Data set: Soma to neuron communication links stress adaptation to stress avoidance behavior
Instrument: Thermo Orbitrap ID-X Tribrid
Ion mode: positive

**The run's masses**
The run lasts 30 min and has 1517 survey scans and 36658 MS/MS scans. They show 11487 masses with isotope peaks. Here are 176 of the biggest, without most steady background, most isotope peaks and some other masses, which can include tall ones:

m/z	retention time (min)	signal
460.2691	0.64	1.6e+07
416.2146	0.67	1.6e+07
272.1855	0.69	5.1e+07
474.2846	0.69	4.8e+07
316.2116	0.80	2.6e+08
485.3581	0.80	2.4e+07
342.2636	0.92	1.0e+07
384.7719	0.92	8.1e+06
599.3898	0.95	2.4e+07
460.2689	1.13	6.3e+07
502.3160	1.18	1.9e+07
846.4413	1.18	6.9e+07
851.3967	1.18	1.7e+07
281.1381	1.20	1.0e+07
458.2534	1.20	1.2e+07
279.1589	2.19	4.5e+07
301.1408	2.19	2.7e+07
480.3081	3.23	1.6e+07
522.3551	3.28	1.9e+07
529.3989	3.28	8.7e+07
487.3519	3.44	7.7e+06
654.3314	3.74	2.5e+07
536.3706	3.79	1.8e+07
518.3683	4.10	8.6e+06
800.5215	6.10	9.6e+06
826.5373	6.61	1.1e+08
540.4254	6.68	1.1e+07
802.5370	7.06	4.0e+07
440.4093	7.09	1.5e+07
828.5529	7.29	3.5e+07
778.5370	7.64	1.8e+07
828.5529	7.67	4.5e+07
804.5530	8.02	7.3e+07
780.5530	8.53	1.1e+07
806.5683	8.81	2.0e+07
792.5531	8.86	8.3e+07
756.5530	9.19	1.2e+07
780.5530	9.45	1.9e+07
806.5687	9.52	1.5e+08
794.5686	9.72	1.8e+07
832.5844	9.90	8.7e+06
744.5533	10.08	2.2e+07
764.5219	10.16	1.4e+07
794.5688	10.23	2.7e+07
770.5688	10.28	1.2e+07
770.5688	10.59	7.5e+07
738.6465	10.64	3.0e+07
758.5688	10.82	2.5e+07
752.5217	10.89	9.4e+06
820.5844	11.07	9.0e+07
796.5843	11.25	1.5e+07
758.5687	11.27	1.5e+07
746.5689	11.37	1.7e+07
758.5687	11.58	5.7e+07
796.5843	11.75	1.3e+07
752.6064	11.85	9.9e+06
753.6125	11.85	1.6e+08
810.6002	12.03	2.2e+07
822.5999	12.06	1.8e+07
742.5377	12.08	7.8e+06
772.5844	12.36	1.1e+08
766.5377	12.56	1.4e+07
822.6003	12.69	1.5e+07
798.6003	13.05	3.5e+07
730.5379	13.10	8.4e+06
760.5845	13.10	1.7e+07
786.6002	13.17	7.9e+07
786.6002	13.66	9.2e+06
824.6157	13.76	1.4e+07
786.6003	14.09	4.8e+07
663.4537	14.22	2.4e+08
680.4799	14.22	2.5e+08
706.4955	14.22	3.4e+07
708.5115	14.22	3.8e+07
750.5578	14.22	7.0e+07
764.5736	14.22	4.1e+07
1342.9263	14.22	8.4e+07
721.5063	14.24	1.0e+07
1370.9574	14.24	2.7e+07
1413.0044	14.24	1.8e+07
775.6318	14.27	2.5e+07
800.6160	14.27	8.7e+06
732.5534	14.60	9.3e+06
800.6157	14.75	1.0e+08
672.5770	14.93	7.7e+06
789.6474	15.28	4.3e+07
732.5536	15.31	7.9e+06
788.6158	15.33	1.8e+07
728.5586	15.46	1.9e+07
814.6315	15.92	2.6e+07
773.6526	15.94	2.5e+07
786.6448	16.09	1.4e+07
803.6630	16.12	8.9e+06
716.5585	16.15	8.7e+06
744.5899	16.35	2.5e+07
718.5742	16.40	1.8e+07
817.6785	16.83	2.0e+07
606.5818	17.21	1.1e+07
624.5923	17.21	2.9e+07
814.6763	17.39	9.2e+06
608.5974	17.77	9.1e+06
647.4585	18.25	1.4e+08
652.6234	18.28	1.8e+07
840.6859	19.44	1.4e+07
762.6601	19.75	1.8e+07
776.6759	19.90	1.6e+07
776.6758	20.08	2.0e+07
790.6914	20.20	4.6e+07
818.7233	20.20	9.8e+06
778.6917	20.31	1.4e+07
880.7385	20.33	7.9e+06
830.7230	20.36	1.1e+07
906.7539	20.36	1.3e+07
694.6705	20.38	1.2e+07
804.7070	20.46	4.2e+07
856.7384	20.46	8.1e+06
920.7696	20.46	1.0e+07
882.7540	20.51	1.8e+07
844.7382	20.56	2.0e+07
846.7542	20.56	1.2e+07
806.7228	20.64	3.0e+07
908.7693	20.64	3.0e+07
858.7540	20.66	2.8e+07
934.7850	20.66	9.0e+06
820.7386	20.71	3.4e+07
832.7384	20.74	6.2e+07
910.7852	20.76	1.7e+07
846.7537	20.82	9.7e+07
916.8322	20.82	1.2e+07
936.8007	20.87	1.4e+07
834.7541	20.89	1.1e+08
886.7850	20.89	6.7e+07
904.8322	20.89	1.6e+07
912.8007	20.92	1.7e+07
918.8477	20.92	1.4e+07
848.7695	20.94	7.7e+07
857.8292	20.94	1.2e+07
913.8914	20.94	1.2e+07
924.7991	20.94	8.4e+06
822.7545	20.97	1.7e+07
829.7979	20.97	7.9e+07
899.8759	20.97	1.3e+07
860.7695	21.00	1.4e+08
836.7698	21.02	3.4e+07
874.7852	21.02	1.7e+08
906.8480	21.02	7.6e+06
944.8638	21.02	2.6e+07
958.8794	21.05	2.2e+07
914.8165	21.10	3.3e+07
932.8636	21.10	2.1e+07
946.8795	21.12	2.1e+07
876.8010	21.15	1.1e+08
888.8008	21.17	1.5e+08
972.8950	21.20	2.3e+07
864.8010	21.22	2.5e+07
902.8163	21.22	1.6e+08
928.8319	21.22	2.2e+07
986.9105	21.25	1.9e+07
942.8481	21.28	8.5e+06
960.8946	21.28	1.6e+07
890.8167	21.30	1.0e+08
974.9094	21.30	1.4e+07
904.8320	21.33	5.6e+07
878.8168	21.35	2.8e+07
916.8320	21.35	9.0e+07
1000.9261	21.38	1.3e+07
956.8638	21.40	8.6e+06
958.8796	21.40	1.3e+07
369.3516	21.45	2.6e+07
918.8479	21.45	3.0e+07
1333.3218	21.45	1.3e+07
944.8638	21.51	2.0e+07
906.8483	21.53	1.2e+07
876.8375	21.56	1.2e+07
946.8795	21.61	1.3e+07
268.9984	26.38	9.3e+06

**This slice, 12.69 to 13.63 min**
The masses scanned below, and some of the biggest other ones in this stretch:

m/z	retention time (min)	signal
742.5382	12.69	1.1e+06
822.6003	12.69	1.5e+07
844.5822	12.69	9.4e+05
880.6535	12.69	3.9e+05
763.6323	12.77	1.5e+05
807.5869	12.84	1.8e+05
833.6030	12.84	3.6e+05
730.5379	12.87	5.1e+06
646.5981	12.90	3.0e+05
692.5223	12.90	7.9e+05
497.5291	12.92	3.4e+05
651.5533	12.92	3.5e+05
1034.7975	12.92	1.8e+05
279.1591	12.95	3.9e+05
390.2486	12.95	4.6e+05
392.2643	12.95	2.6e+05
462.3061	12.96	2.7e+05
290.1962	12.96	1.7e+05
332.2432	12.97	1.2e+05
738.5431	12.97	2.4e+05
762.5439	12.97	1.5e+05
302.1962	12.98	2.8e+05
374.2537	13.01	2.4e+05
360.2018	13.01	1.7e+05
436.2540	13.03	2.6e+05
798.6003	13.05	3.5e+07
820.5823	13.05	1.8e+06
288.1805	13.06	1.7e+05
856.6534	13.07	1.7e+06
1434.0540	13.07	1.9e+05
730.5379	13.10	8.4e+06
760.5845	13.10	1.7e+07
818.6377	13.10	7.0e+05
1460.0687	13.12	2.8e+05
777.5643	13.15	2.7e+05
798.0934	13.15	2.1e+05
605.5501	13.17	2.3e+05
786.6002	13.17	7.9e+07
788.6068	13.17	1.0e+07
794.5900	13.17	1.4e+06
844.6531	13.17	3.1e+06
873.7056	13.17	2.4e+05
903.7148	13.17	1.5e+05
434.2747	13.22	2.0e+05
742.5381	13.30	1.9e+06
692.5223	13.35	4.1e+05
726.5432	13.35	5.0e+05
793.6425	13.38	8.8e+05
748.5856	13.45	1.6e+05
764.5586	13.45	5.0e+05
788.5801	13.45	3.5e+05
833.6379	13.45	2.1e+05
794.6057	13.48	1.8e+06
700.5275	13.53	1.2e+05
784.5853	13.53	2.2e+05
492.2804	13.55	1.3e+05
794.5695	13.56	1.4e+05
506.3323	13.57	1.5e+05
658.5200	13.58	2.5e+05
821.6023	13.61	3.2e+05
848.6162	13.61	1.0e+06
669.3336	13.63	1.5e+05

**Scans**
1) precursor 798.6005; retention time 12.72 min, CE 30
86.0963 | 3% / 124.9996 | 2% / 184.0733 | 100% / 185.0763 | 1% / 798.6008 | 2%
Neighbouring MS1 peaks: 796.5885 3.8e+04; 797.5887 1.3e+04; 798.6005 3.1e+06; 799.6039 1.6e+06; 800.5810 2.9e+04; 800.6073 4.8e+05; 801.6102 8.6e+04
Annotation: Tentative composition C45H85NO8P+.
Peak formulas, by exact mass:
798.6008 C45H85NO8P+ precursor
184.0733 C5H15NO4P+

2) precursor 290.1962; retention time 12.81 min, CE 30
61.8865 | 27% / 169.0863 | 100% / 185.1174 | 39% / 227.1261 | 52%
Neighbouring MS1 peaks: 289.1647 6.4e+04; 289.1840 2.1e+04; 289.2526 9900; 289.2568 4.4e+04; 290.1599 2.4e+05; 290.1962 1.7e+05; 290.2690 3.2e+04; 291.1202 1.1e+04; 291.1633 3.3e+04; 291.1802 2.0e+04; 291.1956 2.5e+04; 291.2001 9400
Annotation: Tentative composition C14H28NO5+. This scan alone may not settle the call. Much of the strong signal is not assigned to this ion. The spectrum may be mixed.

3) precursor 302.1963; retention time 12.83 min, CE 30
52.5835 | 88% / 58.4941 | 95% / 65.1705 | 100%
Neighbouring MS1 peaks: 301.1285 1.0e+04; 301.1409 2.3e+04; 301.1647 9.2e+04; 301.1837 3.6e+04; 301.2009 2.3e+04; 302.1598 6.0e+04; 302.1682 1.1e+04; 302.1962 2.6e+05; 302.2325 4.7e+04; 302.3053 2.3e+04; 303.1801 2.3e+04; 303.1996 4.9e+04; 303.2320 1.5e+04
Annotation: Tentative composition C15H28NO5+. This scan alone may not settle the call. Much of the strong signal is not assigned to this ion.

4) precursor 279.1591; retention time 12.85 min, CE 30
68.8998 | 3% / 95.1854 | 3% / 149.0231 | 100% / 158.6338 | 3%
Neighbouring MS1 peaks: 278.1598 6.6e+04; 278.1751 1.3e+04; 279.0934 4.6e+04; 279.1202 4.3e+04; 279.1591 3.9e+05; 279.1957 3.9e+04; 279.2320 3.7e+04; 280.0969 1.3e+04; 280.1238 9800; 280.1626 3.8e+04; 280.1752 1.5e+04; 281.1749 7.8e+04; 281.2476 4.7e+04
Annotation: Likely formula C16H22O4 ([M+H]+, ion C16H23O4+). This scan alone may not settle the call. Confidence 0.73.
Chance of each structure for C16H22O4 [M+H]+:
29% Dibutyl phthalate, CCCCOC(=O)c1ccccc1C(=O)OCCCC
13% Diisobutyl phthalate, CC(C)COC(=O)c1ccccc1C(=O)OCC(C)C
58% other
Peak formulas, by exact mass:
149.0231 C8H5O3+

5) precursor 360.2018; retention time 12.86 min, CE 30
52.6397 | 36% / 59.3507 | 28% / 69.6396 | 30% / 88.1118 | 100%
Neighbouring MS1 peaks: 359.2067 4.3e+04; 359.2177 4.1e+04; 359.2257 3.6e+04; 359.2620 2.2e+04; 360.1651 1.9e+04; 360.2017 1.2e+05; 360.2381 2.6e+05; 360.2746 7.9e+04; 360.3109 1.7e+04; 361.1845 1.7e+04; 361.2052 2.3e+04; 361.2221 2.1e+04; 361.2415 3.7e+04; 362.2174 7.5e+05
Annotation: Tentative composition C17H30NO7+. Another ion of the same compound would help confirm this. Confidence 0.82. The spectrum may be mixed.
Peak formulas, by exact mass:
88.1118 C5H14N+

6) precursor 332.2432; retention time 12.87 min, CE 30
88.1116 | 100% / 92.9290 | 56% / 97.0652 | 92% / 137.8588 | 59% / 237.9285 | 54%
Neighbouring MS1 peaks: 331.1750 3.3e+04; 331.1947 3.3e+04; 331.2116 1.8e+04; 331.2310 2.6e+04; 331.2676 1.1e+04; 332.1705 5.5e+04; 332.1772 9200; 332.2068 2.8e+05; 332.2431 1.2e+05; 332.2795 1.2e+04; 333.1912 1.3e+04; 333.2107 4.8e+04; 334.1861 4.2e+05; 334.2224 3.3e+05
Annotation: Tentative composition C17H34NO5+. Confidence 0.61. The spectrum may be mixed.
Peak formulas, by exact mass:
97.0652 C6H9O+
88.1116 C5H14N+

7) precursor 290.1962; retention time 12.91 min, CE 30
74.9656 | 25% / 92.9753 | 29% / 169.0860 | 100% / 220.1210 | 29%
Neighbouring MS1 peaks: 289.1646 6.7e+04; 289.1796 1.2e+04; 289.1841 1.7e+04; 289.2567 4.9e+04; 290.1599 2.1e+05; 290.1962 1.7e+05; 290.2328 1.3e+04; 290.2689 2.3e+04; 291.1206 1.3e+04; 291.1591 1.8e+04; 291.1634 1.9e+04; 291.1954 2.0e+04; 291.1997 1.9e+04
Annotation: Tentative composition C14H28NO5+. This scan alone may not settle the call. Much of the strong signal is not assigned to this ion. The spectrum may be mixed.

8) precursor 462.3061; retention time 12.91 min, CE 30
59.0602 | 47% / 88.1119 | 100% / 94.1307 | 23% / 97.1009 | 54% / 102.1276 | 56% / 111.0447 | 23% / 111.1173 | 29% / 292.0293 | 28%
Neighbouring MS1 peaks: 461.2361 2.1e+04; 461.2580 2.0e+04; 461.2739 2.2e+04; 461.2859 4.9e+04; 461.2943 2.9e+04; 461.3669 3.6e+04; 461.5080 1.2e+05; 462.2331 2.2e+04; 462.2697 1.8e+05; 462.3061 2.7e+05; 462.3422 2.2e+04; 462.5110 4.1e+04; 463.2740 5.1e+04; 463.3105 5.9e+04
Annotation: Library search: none. No confident formula. Low-mass fragments fit 102.1276 C6H16N+, 97.1009 C7H13+, 88.1119 C5H14N+, 59.0602 C2H7N2+. The spectrum may be mixed.

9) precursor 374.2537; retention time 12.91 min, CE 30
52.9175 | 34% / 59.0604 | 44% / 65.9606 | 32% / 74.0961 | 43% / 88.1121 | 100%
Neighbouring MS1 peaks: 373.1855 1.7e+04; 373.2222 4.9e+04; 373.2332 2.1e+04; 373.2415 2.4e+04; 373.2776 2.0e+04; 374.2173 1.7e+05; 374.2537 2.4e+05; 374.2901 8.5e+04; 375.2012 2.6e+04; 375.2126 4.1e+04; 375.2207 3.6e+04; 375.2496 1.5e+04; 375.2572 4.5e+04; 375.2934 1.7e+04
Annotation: Tentative composition C19H36NO6+. This scan alone may not settle the call. Confidence 0.83. The spectrum may be mixed.
Peak formulas, by exact mass:
88.1121 C5H14N+
74.0961 C4H12N+

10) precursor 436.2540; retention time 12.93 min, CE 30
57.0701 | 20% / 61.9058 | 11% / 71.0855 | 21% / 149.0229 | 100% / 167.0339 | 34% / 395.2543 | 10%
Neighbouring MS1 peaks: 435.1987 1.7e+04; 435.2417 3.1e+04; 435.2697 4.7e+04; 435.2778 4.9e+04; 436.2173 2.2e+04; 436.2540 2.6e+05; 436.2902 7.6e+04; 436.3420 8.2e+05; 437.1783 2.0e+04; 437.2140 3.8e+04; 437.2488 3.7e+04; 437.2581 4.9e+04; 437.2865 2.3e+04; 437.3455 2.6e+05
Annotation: Tentative composition C20H38NO9+. Another ion of the same compound would help confirm this. Confidence 0.59. The spectrum may be mixed.
Peak formulas, by exact mass:
167.0339 C8H7O4+
149.0229 C8H5O3+
71.0855 C5H11+
57.0701 C4H9+

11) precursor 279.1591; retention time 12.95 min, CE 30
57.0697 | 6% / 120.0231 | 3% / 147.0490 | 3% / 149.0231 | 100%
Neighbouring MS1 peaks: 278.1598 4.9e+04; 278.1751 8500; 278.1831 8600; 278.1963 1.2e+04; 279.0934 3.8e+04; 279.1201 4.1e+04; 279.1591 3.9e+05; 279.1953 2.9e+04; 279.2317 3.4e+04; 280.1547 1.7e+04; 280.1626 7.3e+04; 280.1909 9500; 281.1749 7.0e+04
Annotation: Likely formula C16H22O4 ([M+H]+, ion C16H23O4+). Confidence 0.75.
Peak formulas, by exact mass:
149.0231 C8H5O3+
57.0697 C4H9+

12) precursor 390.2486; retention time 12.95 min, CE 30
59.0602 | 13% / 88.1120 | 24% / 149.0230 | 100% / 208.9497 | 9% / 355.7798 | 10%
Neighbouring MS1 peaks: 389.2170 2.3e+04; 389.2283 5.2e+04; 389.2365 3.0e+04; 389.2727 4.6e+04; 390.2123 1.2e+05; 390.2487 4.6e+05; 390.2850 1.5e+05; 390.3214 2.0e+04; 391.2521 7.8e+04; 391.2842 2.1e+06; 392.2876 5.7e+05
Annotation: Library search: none. No confident formula. Low-mass fragments fit 88.1120 C5H14N+, 59.0602 C2H7N2+.

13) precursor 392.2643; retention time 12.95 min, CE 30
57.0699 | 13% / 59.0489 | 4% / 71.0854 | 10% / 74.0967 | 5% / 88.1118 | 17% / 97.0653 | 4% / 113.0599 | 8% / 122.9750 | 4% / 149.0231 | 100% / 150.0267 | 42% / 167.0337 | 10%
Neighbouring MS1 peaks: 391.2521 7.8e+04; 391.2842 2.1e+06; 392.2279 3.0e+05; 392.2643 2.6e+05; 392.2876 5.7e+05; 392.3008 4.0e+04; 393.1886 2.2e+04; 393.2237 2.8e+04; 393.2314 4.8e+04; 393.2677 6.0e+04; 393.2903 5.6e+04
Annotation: Tentative composition C19H38NO7+. Another ion of the same compound would help confirm this. Confidence 0.71. The spectrum may be mixed.
Peak formulas, by exact mass:
167.0337 C8H7O4+
149.0231 C8H5O3+
113.0599 C6H9O2+
97.0653 C6H9O+
88.1118 C5H14N+
74.0967 C4H12N+
71.0854 C5H11+
57.0699 C4H9+

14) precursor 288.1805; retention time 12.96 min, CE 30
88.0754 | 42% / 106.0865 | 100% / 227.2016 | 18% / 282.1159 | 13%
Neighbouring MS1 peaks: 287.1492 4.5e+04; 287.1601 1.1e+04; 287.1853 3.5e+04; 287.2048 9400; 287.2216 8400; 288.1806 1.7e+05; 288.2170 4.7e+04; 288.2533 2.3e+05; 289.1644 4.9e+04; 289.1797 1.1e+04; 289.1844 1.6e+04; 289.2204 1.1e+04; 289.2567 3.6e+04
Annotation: Composition C14H26NO5+; not identified further. This scan alone may not settle the call. Confidence 0.96. The spectrum may be mixed.
Peak formulas, by exact mass:
106.0865 C4H12NO2+
88.0754 C4H10NO+

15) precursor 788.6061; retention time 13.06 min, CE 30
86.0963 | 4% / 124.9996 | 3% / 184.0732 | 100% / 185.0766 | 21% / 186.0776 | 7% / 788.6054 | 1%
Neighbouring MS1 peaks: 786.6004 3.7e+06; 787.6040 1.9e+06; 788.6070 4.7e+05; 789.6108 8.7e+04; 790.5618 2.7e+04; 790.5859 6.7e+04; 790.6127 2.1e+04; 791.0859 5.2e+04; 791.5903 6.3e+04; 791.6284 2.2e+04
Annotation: Composition C44H85NO8P+; not identified further. Confidence 0.94. Likely class: Glycerophospholipids. What was isolated is the M+2 isotope of that ion.

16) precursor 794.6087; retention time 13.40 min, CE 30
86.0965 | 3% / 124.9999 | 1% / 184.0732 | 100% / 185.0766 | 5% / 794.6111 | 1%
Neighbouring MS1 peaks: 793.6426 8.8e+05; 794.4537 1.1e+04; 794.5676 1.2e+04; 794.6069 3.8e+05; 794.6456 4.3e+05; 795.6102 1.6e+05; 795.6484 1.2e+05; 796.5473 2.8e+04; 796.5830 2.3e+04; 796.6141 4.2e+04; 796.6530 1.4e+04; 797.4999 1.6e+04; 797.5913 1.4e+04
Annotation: Likely formula C46H84NO7P ([M+H]+, ion C46H85NO7P+). Confidence 0.96.
Peak formulas, by exact mass:
794.6111 C46H85NO7P+ precursor
184.0732 C5H15NO4P+

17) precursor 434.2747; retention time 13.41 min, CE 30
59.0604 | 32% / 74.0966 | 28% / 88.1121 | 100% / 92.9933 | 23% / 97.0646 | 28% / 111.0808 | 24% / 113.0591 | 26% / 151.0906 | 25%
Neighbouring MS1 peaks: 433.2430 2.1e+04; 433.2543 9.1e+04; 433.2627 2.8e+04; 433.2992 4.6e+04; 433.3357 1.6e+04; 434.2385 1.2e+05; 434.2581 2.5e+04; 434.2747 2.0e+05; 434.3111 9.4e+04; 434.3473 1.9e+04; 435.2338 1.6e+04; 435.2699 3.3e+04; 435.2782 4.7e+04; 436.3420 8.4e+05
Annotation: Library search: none. No confident formula. Low-mass fragments fit 113.0591 C6H9O2+, 97.0646 C6H9O+, 88.1121 C5H14N+, 74.0966 C4H12N+, 59.0604 C2H7N2+. The spectrum may be mixed.

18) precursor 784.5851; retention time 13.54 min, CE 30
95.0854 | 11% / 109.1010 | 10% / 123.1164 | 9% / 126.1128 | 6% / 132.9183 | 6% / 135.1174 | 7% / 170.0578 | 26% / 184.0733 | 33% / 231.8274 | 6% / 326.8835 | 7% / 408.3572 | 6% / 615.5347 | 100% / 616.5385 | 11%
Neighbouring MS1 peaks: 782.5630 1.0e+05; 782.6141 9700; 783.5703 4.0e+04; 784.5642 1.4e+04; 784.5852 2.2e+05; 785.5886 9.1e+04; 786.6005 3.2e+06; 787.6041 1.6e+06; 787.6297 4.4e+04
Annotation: Likely formula C44H82NO8P ([M+H]+, ion C44H83NO8P+). Confidence 0.97.
Chance of each structure for C44H82NO8P [M+H]+:
10% CCCCCC=CCC=CCCCCCCCC(=O)OCC(COP(=O)(O)OCCN(C)C)OC(=O)CCCCCCCCC=CCCCCCCCC (in silico)
90% other
Peak formulas, by exact mass:
615.5347 C40H71O4+
184.0733 C5H15NO4P+
170.0578 C4H13NO4P+
135.1174 C10H15+
123.1164 C9H15+
109.1010 C8H13+
95.0854 C7H11+

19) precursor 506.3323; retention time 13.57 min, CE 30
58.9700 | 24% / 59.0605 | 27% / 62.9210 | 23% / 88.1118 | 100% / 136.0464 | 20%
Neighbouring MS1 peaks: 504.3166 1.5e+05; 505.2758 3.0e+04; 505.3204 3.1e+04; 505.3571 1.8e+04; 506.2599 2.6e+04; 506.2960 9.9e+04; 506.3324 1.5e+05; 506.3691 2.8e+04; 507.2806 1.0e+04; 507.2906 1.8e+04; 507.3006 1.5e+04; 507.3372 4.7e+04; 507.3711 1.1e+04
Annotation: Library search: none. No confident formula. Low-mass fragments fit 88.1118 C5H14N+, 59.0605 C2H7N2+. The spectrum may be mixed.

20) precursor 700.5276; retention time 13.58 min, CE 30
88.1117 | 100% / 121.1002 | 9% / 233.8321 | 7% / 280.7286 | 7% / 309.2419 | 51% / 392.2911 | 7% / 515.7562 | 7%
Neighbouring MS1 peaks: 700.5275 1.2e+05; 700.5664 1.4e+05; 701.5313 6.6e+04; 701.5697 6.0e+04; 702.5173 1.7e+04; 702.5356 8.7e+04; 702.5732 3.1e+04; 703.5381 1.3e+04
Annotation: Tentative composition C39H75NO7P+. This scan alone may not settle the call. Confidence 0.70. The spectrum may be mixed.
Peak formulas, by exact mass:
392.2911 C20H43NO4P+
309.2419 C19H33O3+
121.1002 C9H13+
88.1117 C5H14N+

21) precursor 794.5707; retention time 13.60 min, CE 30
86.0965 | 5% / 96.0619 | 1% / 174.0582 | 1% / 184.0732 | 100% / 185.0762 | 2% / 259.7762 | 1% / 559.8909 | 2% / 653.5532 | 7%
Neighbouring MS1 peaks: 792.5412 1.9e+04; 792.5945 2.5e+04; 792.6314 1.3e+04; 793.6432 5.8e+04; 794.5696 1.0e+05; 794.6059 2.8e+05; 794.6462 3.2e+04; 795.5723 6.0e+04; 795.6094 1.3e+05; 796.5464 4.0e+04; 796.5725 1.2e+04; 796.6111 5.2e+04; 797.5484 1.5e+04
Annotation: Composition C45H81NO8P+; not identified further. Confidence 0.99.
Peak formulas, by exact mass:
184.0732 C5H15NO4P+
86.0965 C5H12N+

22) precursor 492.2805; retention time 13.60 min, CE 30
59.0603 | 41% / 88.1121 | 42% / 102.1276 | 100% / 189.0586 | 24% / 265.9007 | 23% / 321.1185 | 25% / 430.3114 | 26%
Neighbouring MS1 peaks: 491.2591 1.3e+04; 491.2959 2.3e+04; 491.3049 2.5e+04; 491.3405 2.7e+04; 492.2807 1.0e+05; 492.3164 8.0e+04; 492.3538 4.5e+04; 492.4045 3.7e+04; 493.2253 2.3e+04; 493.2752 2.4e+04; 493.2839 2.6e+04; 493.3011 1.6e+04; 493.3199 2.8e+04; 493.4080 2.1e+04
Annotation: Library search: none. No confident formula. Low-mass fragments fit 102.1276 C6H16N+, 88.1121 C5H14N+, 59.0603 C2H7N2+. The spectrum may be mixed.

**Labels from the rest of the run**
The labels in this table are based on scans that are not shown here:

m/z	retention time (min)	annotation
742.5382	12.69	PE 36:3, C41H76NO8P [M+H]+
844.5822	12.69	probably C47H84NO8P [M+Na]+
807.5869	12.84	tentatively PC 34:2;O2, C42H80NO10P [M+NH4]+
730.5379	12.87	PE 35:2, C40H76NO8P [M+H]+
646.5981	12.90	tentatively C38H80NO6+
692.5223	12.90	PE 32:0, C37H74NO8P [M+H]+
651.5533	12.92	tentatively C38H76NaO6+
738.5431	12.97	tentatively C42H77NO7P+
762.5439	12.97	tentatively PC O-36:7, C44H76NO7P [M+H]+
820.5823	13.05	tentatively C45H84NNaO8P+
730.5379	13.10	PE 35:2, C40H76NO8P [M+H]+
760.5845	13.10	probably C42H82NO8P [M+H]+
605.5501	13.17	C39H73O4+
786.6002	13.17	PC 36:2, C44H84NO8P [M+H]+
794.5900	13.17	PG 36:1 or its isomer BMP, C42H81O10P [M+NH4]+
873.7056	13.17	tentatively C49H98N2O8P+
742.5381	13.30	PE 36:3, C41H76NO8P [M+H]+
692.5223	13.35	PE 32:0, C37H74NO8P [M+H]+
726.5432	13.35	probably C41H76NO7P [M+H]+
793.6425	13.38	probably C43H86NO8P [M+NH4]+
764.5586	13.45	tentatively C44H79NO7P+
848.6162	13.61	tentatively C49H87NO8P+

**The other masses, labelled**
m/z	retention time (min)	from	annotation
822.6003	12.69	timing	probably [M+H]+ of the molecule that gives 844.5822 (C47H84NO8P)
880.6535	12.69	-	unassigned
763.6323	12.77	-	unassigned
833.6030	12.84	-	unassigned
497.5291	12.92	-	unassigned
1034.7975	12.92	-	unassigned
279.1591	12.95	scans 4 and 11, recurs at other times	probably C16H22O4 [M+H]+ (perhaps background, or a peak's tail)
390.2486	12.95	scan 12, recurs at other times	unassigned (perhaps background, or a peak's tail)
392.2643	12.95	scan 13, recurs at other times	tentatively C19H38NO7+ (the spectrum may be mixed) (perhaps background, or a peak's tail)
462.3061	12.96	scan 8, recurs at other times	unassigned (perhaps background, or a peak's tail)
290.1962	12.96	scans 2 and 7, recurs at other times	tentatively C14H28NO5+ (the spectrum may be mixed) (perhaps background, or a peak's tail)
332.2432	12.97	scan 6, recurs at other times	tentatively C17H34NO5+ (the spectrum may be mixed) (perhaps background, or a peak's tail)
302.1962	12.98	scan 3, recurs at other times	tentatively C15H28NO5+ (the spectrum may be mixed) (perhaps background, or a peak's tail)
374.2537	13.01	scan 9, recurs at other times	tentatively C19H36NO6+ (the spectrum may be mixed) (perhaps background, or a peak's tail)
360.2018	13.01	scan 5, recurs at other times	tentatively C17H30NO7+ (the spectrum may be mixed) (perhaps background, or a peak's tail)
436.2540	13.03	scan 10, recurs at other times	tentatively C20H38NO9+ (the spectrum may be mixed) (perhaps background, or a peak's tail)
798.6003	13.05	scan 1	tentatively C45H85NO8P+
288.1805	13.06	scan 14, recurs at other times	probably C14H26NO5+ (the spectrum may be mixed) (perhaps background, or a peak's tail)
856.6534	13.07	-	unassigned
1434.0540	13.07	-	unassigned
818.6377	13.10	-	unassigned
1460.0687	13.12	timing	probably [2M+H]+ of the molecule that gives 730.5379 (PE 35:2)
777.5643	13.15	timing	probably [M+H]+ of the molecule that gives 794.5900 (PG 36:1 or its isomer BMP)
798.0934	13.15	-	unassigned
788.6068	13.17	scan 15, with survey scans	probably an isotope peak of 786.6002
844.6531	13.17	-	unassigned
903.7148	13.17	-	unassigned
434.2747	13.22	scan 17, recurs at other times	unassigned (perhaps background, or a peak's tail)
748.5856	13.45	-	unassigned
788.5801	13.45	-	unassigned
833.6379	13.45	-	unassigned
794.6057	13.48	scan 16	probably C46H84NO7P [M+H]+
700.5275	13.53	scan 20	tentatively C39H75NO7P+ (the spectrum may be mixed)
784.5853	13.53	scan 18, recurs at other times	probably C44H82NO8P [M+H]+ (perhaps background, or a peak's tail)
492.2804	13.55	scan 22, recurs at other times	unassigned (perhaps background, or a peak's tail)
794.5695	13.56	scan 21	C45H81NO8P+
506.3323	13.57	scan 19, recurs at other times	unassigned (perhaps background, or a peak's tail)
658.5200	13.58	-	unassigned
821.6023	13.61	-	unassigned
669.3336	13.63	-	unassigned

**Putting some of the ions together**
- At 12.69 min, 2 masses probably come from one molecule, C47H84NO8P: 844.5822 [M+Na]+ and 822.6003 [M+H]+.
- At 13.10 min, 2 masses probably come from one molecule, PE 35:2 (C40H76NO8P): 730.5379 [M+H]+ and 1460.0687 [2M+H]+.
- At 13.17 min, 2 masses probably come from one molecule, PG 36:1 or its isomer BMP (C42H81O10P): 794.5900 [M+NH4]+ and 777.5643 [M+H]+.